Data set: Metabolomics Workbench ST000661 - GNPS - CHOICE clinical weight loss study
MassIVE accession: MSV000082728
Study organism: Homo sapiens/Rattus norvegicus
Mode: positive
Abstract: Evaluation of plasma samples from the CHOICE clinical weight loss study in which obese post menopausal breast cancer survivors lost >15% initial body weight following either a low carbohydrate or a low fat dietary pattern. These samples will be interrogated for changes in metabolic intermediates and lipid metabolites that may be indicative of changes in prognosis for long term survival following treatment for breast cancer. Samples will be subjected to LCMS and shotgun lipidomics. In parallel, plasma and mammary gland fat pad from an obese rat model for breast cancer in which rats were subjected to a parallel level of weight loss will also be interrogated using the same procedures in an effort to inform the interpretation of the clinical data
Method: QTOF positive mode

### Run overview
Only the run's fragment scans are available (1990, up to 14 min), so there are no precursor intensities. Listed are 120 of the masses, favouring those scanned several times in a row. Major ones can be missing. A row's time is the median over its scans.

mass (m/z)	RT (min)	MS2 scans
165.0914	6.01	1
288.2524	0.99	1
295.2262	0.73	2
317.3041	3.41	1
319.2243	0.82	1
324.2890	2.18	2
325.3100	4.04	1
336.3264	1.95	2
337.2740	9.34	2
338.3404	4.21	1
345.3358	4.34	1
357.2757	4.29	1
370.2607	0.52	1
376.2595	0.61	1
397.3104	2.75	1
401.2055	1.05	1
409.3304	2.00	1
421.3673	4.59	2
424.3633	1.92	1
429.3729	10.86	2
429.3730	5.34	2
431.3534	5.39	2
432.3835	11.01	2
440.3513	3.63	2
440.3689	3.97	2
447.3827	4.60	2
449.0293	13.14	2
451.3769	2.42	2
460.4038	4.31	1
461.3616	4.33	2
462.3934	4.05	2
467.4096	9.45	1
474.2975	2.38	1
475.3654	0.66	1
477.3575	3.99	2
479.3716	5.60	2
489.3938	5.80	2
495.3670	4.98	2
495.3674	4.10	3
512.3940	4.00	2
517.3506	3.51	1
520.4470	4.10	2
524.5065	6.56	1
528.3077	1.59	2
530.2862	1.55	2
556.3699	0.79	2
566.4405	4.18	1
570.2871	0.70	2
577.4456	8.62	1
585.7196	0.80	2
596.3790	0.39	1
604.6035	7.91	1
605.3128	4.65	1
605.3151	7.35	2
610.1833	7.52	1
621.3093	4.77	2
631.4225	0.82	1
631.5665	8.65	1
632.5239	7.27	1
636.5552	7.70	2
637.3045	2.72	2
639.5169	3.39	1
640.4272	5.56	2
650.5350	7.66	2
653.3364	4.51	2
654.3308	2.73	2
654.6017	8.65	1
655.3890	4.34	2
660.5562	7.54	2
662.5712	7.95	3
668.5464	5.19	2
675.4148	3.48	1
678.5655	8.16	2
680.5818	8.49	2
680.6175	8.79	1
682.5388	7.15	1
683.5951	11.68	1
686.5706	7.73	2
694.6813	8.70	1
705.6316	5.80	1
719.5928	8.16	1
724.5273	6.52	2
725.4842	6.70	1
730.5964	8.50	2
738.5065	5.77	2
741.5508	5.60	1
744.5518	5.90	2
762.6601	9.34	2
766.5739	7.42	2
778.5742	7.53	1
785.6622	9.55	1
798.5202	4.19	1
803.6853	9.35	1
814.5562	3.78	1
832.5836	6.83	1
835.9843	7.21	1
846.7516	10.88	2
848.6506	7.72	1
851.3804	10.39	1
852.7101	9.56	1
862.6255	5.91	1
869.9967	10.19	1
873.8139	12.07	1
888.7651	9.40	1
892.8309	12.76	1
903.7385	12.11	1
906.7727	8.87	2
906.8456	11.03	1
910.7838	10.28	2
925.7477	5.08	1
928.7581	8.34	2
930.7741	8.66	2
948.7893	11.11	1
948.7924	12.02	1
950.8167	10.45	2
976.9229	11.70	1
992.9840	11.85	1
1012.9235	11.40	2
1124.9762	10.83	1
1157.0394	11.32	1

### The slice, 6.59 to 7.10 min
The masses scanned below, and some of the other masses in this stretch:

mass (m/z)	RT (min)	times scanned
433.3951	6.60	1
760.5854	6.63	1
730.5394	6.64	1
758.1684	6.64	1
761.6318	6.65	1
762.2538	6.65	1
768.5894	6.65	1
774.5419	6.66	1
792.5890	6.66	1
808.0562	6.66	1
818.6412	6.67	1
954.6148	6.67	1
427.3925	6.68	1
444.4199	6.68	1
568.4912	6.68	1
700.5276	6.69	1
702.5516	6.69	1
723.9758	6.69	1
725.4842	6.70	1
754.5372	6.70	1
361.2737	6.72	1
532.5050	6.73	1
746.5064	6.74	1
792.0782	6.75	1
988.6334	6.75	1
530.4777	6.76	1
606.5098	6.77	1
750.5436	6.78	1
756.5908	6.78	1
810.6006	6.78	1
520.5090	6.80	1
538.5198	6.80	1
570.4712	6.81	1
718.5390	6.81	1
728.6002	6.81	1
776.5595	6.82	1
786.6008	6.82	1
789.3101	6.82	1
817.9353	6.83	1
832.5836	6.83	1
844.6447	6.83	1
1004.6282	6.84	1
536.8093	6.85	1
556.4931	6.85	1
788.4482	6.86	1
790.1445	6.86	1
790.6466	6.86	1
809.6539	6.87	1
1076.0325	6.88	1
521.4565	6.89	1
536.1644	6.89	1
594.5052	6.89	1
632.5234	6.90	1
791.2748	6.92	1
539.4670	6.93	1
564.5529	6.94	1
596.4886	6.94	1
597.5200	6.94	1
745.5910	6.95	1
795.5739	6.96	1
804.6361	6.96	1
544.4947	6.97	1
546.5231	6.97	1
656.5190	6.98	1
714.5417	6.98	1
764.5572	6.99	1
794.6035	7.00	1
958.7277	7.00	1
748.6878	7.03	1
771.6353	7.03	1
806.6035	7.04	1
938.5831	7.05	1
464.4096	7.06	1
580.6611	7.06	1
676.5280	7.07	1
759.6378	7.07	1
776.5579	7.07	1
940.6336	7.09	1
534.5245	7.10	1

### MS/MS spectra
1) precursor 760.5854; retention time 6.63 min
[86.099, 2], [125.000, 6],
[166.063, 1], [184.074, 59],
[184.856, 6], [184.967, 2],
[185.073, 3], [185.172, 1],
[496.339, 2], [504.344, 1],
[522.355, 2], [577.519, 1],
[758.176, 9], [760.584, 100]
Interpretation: PC 34:1, C42H82NO8P, [M+H]+; phosphatidylcholine by its class-specific fragments. Sum composition; the individual chains are not resolved.
Peak formulas, by exact mass:
m/z 125.000 C2H6O4P+
m/z 184.074 C5H15NO4P+
m/z 760.584 precursor

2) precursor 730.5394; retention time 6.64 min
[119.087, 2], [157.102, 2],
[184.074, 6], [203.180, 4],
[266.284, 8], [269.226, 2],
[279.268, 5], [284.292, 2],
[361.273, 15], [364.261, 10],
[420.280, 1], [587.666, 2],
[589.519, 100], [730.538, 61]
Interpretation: Composition C40H77NO8P+; not identified further. Estimated probability 0.99. Likely class: Glycerophospholipids.
Peak formulas, by exact mass:
m/z 184.074 C5H15NO4P+
m/z 266.284 C18H36N+
m/z 279.268 C19H35O+
m/z 361.273 C23H37O3+
m/z 364.261 C18H39NO4P+
m/z 589.519 C38H69O4+
m/z 730.538 precursor

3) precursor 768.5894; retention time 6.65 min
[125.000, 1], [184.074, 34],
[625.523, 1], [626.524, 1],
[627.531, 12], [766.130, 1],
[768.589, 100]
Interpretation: ether phosphatidylcholine; PC O-36:4; C44H82NO7P; [M+H]+.
Peak formulas, by exact mass:
m/z 184.074 C5H15NO4P+
m/z 768.589 precursor

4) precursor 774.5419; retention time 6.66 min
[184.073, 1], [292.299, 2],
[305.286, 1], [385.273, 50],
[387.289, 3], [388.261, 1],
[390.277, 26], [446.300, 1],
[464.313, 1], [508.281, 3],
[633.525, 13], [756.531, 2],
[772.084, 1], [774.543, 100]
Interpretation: Likely formula C45H76NO7P ([M+H]+, ion C45H77NO7P+). Estimated probability 1.00. Likely class: Glycerophospholipids.
Peak formulas, by exact mass:
m/z 387.289 C25H39O3+
m/z 390.277 C20H41NO4P+
m/z 508.281 C27H43NO6P+
m/z 633.525 C43H69O3+
m/z 774.543 precursor

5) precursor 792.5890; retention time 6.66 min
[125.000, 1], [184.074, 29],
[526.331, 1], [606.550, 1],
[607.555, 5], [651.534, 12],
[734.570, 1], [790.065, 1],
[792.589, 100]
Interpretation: Lipid: PC O-38:6 (C46H82NO7P, [M+H]+).
Peak formulas, by exact mass:
m/z 184.074 C5H15NO4P+
m/z 792.589 precursor

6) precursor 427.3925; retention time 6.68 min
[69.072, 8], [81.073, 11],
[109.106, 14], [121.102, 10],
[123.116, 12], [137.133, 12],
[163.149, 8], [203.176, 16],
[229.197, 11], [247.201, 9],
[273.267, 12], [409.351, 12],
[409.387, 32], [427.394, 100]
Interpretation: Composition C30H51O+; not identified further.

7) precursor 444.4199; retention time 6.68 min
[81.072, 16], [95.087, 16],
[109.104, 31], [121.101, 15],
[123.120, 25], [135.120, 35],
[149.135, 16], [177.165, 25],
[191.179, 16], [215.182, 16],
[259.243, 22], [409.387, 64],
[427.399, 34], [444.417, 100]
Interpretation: Low-mass fragments fit 121.101 C9H13+.

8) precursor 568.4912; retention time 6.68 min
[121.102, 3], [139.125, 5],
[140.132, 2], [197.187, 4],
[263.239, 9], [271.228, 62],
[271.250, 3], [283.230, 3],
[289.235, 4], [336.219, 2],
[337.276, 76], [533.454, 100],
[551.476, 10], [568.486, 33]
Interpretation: diacylglycerol; DG 13:0_18:2; C34H62O5; [M+NH4]+.
Peak formulas, by exact mass:
m/z 263.239 C18H31O+
m/z 271.228 C16H31O3+
m/z 337.276 C21H37O3+

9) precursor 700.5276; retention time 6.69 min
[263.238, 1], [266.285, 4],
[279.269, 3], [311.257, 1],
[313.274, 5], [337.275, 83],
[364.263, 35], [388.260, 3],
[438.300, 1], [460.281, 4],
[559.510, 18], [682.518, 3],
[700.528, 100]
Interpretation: A weak lead: PE O-34:3, C39H74NO7P, [M+H]+. Estimated probability 0.58.
Peak formulas, by exact mass:
m/z 266.285 C18H36N+
m/z 313.274 C19H37O3+
m/z 337.275 C21H37O3+
m/z 460.281 C23H43NO6P+
m/z 559.510 C37H67O3+
m/z 700.528 precursor

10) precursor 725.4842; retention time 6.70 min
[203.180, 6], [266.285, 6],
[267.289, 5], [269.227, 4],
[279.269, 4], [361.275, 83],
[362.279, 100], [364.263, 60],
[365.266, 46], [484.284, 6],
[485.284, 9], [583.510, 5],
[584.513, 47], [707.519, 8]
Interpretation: Formula candidates: C39H70N2O8P+, score 0.08.

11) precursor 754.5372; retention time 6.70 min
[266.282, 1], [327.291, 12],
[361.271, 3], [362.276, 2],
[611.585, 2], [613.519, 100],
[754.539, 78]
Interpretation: Lipid: PE 37:4 (C42H76NO8P, [M+H]+).
Peak formulas, by exact mass:
m/z 327.291 C20H39O3+
m/z 613.519 C40H69O4+
m/z 754.539 precursor

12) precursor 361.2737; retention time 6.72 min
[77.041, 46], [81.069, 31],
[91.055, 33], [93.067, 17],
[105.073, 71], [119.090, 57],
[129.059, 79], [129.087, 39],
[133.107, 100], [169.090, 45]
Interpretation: Low-mass fragments fit 91.055 C7H7+, 81.069 C6H9+.

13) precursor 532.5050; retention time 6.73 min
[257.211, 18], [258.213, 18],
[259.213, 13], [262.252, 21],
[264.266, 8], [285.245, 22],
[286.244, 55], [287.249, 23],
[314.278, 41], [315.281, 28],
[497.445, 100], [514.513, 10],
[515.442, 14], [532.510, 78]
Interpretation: Tentative composition C35H66NO2+. This scan alone may not settle the call. Some main peaks are unassigned, so the spectrum may be mixed.

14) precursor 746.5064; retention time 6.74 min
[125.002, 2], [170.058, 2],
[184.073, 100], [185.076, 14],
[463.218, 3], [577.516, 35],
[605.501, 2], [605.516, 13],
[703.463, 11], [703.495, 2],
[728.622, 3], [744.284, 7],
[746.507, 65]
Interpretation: Tentative composition C41H74NNaO7P+. This scan alone may not settle the call. Estimated probability 0.71.
Peak formulas, by exact mass:
m/z 577.516 C35H70NaO4+
m/z 746.507 precursor

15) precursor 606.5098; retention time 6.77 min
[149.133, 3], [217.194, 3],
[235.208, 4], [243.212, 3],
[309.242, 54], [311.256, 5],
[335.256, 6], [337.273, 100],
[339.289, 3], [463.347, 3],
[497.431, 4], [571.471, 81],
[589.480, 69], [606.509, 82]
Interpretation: The fragments point to diacylglycerol: DG 16:2_18:2, C37H64O5, [M+NH4]+.
Peak formulas, by exact mass:
m/z 309.242 C19H33O3+
m/z 337.273 C21H37O3+
m/z 571.471 C37H63O4+ loss of H2O + NH3
m/z 589.480 C37H65O5+ loss of NH3
m/z 606.509 precursor

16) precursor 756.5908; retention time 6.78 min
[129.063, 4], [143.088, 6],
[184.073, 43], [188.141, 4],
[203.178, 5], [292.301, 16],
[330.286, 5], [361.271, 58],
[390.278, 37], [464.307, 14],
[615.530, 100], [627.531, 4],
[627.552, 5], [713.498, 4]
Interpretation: Tentative composition C43H83NO7P+. Estimated probability 0.61.
Peak formulas, by exact mass:
m/z 184.073 C5H15NO4P+
m/z 292.301 C20H38N+

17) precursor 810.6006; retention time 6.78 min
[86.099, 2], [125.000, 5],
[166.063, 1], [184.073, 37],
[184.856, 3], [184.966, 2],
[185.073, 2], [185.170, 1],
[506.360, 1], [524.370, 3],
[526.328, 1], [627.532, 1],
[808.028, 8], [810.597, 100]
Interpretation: Lipid: PC 38:4 (C46H84NO8P, [M+H]+).
Peak formulas, by exact mass:
m/z 125.000 C2H6O4P+
m/z 184.073 C5H15NO4P+
m/z 524.370 C26H55NO7P+
m/z 810.597 precursor

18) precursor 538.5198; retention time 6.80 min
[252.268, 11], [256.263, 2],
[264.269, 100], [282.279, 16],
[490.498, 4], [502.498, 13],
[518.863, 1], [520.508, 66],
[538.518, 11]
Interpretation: [M+H]+ of Cer 18:1;O2/16:0, C34H67NO3 (rule-based lipid annotation).
Peak formulas, by exact mass:
m/z 252.268 C17H34N+
m/z 264.269 C18H34N+
m/z 282.279 C18H36NO+
m/z 490.498 C33H64NO+ loss of CH4O2
m/z 502.498 C34H64NO+ loss of 2 H2O
m/z 520.508 C34H66NO2+ loss of H2O
m/z 538.518 precursor

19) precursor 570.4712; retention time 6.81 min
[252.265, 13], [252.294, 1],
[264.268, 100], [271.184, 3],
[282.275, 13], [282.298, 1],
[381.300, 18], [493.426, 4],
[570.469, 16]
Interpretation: Tentative composition C33H64NO6+. This scan alone may not settle the call. Estimated probability 0.69.
Peak formulas, by exact mass:
m/z 264.268 C18H34N+
m/z 381.300 C23H41O4+
m/z 570.469 precursor

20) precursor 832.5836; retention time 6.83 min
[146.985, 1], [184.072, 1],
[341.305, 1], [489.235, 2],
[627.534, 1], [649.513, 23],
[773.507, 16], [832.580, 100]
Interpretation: Appears at about the same time as scan 17, and the two masses fit one molecule, C46H84NO8P, as [M+H]+ there and [M+Na]+ here. That would make the ion C46H84NNaO8P+.
Peak formulas, by exact mass:
m/z 341.305 C21H41O3+
m/z 773.507 C43H75NaO8P+ loss of C3H9N
m/z 832.580 precursor

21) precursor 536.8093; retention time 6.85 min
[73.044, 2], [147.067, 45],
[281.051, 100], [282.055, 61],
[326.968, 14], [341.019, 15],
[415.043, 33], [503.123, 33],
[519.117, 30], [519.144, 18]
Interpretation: Reads as siloxane background ion. This scan alone may not settle the call. Estimated probability 0.93.

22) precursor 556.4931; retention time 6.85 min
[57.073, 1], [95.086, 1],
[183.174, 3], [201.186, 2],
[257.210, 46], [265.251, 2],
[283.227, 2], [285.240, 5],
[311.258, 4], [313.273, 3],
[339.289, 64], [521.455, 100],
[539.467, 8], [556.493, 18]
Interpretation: The fragments point to diacylglycerol: DG 12:0_18:1, C33H62O5, [M+NH4]+.
Peak formulas, by exact mass:
m/z 257.210 C15H29O3+
m/z 311.258 C19H35O3+
m/z 339.289 C21H39O3+
m/z 521.455 C33H61O4+ loss of H2O + NH3
m/z 539.467 C33H63O5+ loss of NH3
m/z 556.493 precursor

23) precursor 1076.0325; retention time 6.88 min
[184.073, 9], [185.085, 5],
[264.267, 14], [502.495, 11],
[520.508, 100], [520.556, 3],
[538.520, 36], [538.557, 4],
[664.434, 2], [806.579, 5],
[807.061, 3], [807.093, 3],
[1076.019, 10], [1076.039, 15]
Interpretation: Comes out with scan 18, and together they fit one molecule, C34H67NO3, as [M+H]+ there and [2M+H]+ here. So this ion is probably C68H135N2O6+.

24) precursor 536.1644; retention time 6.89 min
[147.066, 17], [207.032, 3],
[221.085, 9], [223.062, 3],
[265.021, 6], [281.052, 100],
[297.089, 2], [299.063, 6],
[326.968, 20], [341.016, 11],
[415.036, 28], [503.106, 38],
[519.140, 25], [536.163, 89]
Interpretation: Reads as siloxane background ion. Estimated probability 0.95.

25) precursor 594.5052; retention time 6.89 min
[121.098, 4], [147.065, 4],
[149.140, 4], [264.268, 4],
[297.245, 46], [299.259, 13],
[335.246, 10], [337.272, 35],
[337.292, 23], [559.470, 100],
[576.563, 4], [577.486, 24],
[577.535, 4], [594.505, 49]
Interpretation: Composition C36H68NO5+; not identified further. Estimated probability 1.00.
Peak formulas, by exact mass:
m/z 264.268 C18H34N+
m/z 297.245 C21H31N+•
m/z 299.259 C18H35O3+
m/z 335.246 C20H33NO3+•
m/z 337.272 C21H37O3+
m/z 577.486 C36H65O5+ loss of NH3
m/z 594.505 precursor

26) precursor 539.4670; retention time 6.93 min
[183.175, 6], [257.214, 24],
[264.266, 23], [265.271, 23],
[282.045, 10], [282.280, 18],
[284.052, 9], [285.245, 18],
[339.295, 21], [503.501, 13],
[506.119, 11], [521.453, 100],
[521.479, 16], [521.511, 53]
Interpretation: Tentative composition C33H63O5+. This scan alone may not settle the call.

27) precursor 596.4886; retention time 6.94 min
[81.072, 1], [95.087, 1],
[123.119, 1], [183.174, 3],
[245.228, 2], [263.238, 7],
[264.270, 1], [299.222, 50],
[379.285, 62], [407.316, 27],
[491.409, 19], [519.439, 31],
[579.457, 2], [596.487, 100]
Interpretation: Tentative composition C35H66NO6+.
Peak formulas, by exact mass:
m/z 263.238 C18H31O+
m/z 299.222 C17H31O4+
m/z 379.285 C23H39O4+
m/z 407.316 C25H43O4+
m/z 491.409 C31H55O4+
m/z 519.439 C33H59O4+ loss of C2H7NO2
m/z 596.487 precursor

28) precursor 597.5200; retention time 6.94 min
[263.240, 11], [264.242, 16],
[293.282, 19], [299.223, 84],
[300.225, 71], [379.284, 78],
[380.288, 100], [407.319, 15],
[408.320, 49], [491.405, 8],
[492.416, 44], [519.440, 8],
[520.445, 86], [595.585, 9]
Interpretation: No confident match or formula.

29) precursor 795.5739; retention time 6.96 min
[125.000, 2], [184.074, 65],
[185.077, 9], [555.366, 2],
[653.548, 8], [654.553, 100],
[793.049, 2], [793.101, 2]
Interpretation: Tentative composition C45H81NO8P+. What was isolated is the M+1 isotope of that ion. Estimated probability 0.66.

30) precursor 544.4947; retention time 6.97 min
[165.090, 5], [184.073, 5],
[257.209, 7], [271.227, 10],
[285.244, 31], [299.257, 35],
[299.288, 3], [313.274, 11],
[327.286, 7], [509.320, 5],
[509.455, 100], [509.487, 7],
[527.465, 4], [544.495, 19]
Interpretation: Level 3: DG 14:0_15:0 | C32H62O5 | [M+NH4]+.
Peak formulas, by exact mass:
m/z 165.090 C10H13O2+
m/z 271.227 C16H31O3+
m/z 285.244 C17H33O3+
m/z 299.257 C18H35O3+
m/z 313.274 C19H37O3+
m/z 509.455 C32H61O4+ loss of H2O + NH3
m/z 527.465 C32H63O5+ loss of NH3
m/z 544.495 precursor

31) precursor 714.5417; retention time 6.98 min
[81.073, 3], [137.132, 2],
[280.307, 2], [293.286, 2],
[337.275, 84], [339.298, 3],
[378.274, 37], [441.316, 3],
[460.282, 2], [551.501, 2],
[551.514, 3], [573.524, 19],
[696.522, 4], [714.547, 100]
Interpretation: Composition C40H77NO7P+; not identified further. Estimated probability 0.99.
Peak formulas, by exact mass:
m/z 337.275 C21H37O3+
m/z 573.524 C38H69O3+
m/z 714.547 precursor

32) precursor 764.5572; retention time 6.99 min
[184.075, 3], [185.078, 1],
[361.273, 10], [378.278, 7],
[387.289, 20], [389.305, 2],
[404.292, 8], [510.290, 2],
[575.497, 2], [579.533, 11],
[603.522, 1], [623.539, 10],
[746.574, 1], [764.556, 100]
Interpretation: Composition C44H79NO7P+; not identified further. Estimated probability 1.00. Likely class: Glycerophospholipids.
Peak formulas, by exact mass:
m/z 184.075 C5H15NO4P+
m/z 361.273 C23H37O3+
m/z 387.289 C25H39O3+
m/z 389.305 C25H41O3+
m/z 404.292 C21H43NO4P+
m/z 579.533 C37H71O4+
m/z 764.556 precursor

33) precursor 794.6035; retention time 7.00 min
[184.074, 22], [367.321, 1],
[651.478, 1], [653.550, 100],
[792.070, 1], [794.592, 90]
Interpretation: A weak lead: PC O-38:5, C46H84NO7P, [M+H]+. Estimated probability 0.50.
Peak formulas, by exact mass:
m/z 184.074 C5H15NO4P+

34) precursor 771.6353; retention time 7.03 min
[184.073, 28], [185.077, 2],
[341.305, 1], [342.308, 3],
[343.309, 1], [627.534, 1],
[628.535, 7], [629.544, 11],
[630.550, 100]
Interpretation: A weak lead: SM 39:2;O2, C44H87N2O6P, [M+H]+. Estimated probability 0.55.
Peak formulas, by exact mass:
m/z 184.073 C5H15NO4P+

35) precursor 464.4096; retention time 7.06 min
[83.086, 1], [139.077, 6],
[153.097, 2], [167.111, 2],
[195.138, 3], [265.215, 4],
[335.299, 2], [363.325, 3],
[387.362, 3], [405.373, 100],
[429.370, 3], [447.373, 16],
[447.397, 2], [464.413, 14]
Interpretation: Formula candidates: C29H54NO3+, score 0.80. The first would be C29H53NO3 as [M+H]+.

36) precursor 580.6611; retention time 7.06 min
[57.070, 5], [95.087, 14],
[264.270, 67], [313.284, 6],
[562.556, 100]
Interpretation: Low-mass fragments fit 95.087 C7H11+, 57.070 C4H9+.

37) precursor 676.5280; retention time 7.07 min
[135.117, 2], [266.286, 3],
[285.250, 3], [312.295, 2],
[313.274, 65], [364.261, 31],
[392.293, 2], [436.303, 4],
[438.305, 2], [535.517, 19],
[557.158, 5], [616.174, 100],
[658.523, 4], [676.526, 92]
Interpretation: Composition C37H75NO7P+; not identified further. This scan alone may not settle the call.

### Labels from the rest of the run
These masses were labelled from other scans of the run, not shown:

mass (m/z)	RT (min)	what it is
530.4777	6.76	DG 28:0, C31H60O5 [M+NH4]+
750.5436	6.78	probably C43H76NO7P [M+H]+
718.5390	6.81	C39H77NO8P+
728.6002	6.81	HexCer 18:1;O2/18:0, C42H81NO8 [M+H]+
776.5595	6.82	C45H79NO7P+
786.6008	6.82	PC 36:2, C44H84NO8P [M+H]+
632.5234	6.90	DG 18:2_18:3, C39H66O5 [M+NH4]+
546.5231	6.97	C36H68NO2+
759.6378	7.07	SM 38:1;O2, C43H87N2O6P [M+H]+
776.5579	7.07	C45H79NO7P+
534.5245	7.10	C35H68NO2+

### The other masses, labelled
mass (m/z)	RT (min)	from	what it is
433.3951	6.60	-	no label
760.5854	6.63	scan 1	PC 34:1, C42H82NO8P [M+H]+
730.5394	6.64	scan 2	C40H77NO8P+
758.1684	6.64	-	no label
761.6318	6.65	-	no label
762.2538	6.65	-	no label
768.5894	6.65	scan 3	PC O-36:4, C44H82NO7P [M+H]+
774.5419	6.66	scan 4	probably C45H76NO7P [M+H]+
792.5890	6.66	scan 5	PC O-38:6, C46H82NO7P [M+H]+
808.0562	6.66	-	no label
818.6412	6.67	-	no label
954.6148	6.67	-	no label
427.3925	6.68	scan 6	probably C30H51O+
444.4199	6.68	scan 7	no label
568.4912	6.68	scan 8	DG 13:0_18:2, C34H62O5 [M+NH4]+
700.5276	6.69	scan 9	tentatively PE O-34:3, C39H74NO7P [M+H]+
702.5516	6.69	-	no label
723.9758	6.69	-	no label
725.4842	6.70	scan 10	no label
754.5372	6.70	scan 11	PE 37:4, C42H76NO8P [M+H]+
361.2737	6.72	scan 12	no label
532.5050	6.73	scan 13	tentatively C35H66NO2+ (the spectrum may be mixed)
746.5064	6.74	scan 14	tentatively C41H74NNaO7P+
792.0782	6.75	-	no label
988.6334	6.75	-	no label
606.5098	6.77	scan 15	DG 16:2_18:2, C37H64O5 [M+NH4]+
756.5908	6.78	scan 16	tentatively C43H83NO7P+
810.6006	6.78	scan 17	PC 38:4, C46H84NO8P [M+H]+
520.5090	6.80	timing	probably [M+H-H2O]+ of the molecule that gives 538.5198 (Cer 18:1;O2/16:0)
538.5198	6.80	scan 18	Cer 18:1;O2/16:0, C34H67NO3 [M+H]+
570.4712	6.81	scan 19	tentatively C33H64NO6+
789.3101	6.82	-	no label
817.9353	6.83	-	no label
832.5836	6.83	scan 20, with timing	probably [M+Na]+ of the molecule that gives 810.6006 (PC 38:4)
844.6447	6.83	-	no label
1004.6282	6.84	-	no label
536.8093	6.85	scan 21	probably a siloxane background ion
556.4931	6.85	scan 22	DG 12:0_18:1, C33H62O5 [M+NH4]+
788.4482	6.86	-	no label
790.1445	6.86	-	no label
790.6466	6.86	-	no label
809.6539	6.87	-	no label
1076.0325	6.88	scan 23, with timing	probably [2M+H]+ of the molecule that gives 538.5198 (Cer 18:1;O2/16:0)
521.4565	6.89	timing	probably [M+H-H2O]+ of the molecule that gives 556.4931 (DG 12:0_18:1)
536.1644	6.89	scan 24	probably a siloxane background ion
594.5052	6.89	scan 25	C36H68NO5+
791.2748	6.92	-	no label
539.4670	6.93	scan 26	tentatively C33H63O5+
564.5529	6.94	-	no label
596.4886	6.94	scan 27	tentatively C35H66NO6+
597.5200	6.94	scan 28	no label
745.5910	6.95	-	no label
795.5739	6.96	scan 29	perhaps an isotope peak of C45H81NO8P+
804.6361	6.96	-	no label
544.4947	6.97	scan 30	DG 14:0_15:0, C32H62O5 [M+NH4]+
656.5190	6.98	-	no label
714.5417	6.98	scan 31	C40H77NO7P+
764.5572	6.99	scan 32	C44H79NO7P+
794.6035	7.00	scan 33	tentatively PC O-38:5, C46H84NO7P [M+H]+
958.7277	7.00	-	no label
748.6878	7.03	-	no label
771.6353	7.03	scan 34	tentatively SM 39:2;O2, C44H87N2O6P [M+H]+
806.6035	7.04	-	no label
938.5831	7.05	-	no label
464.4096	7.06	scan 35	no label
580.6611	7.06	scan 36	no label
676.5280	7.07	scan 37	probably C37H75NO7P+
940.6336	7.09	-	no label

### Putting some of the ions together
- At 6.78 min, 2 masses probably come from one molecule, PC 38:4 (C46H84NO8P): 810.6006 [M+H]+ and 832.5836 [M+Na]+.
- At 6.80 min, 3 masses probably come from one molecule, Cer 18:1;O2/16:0 (C34H67NO3): 538.5198 [M+H]+, 520.5090 [M+H-H2O]+ and 1076.0325 [2M+H]+.
- At 6.85 min, 2 masses probably come from one molecule, DG 12:0_18:1 (C33H62O5): 556.4931 [M+NH4]+ and 521.4565 [M+H-H2O]+.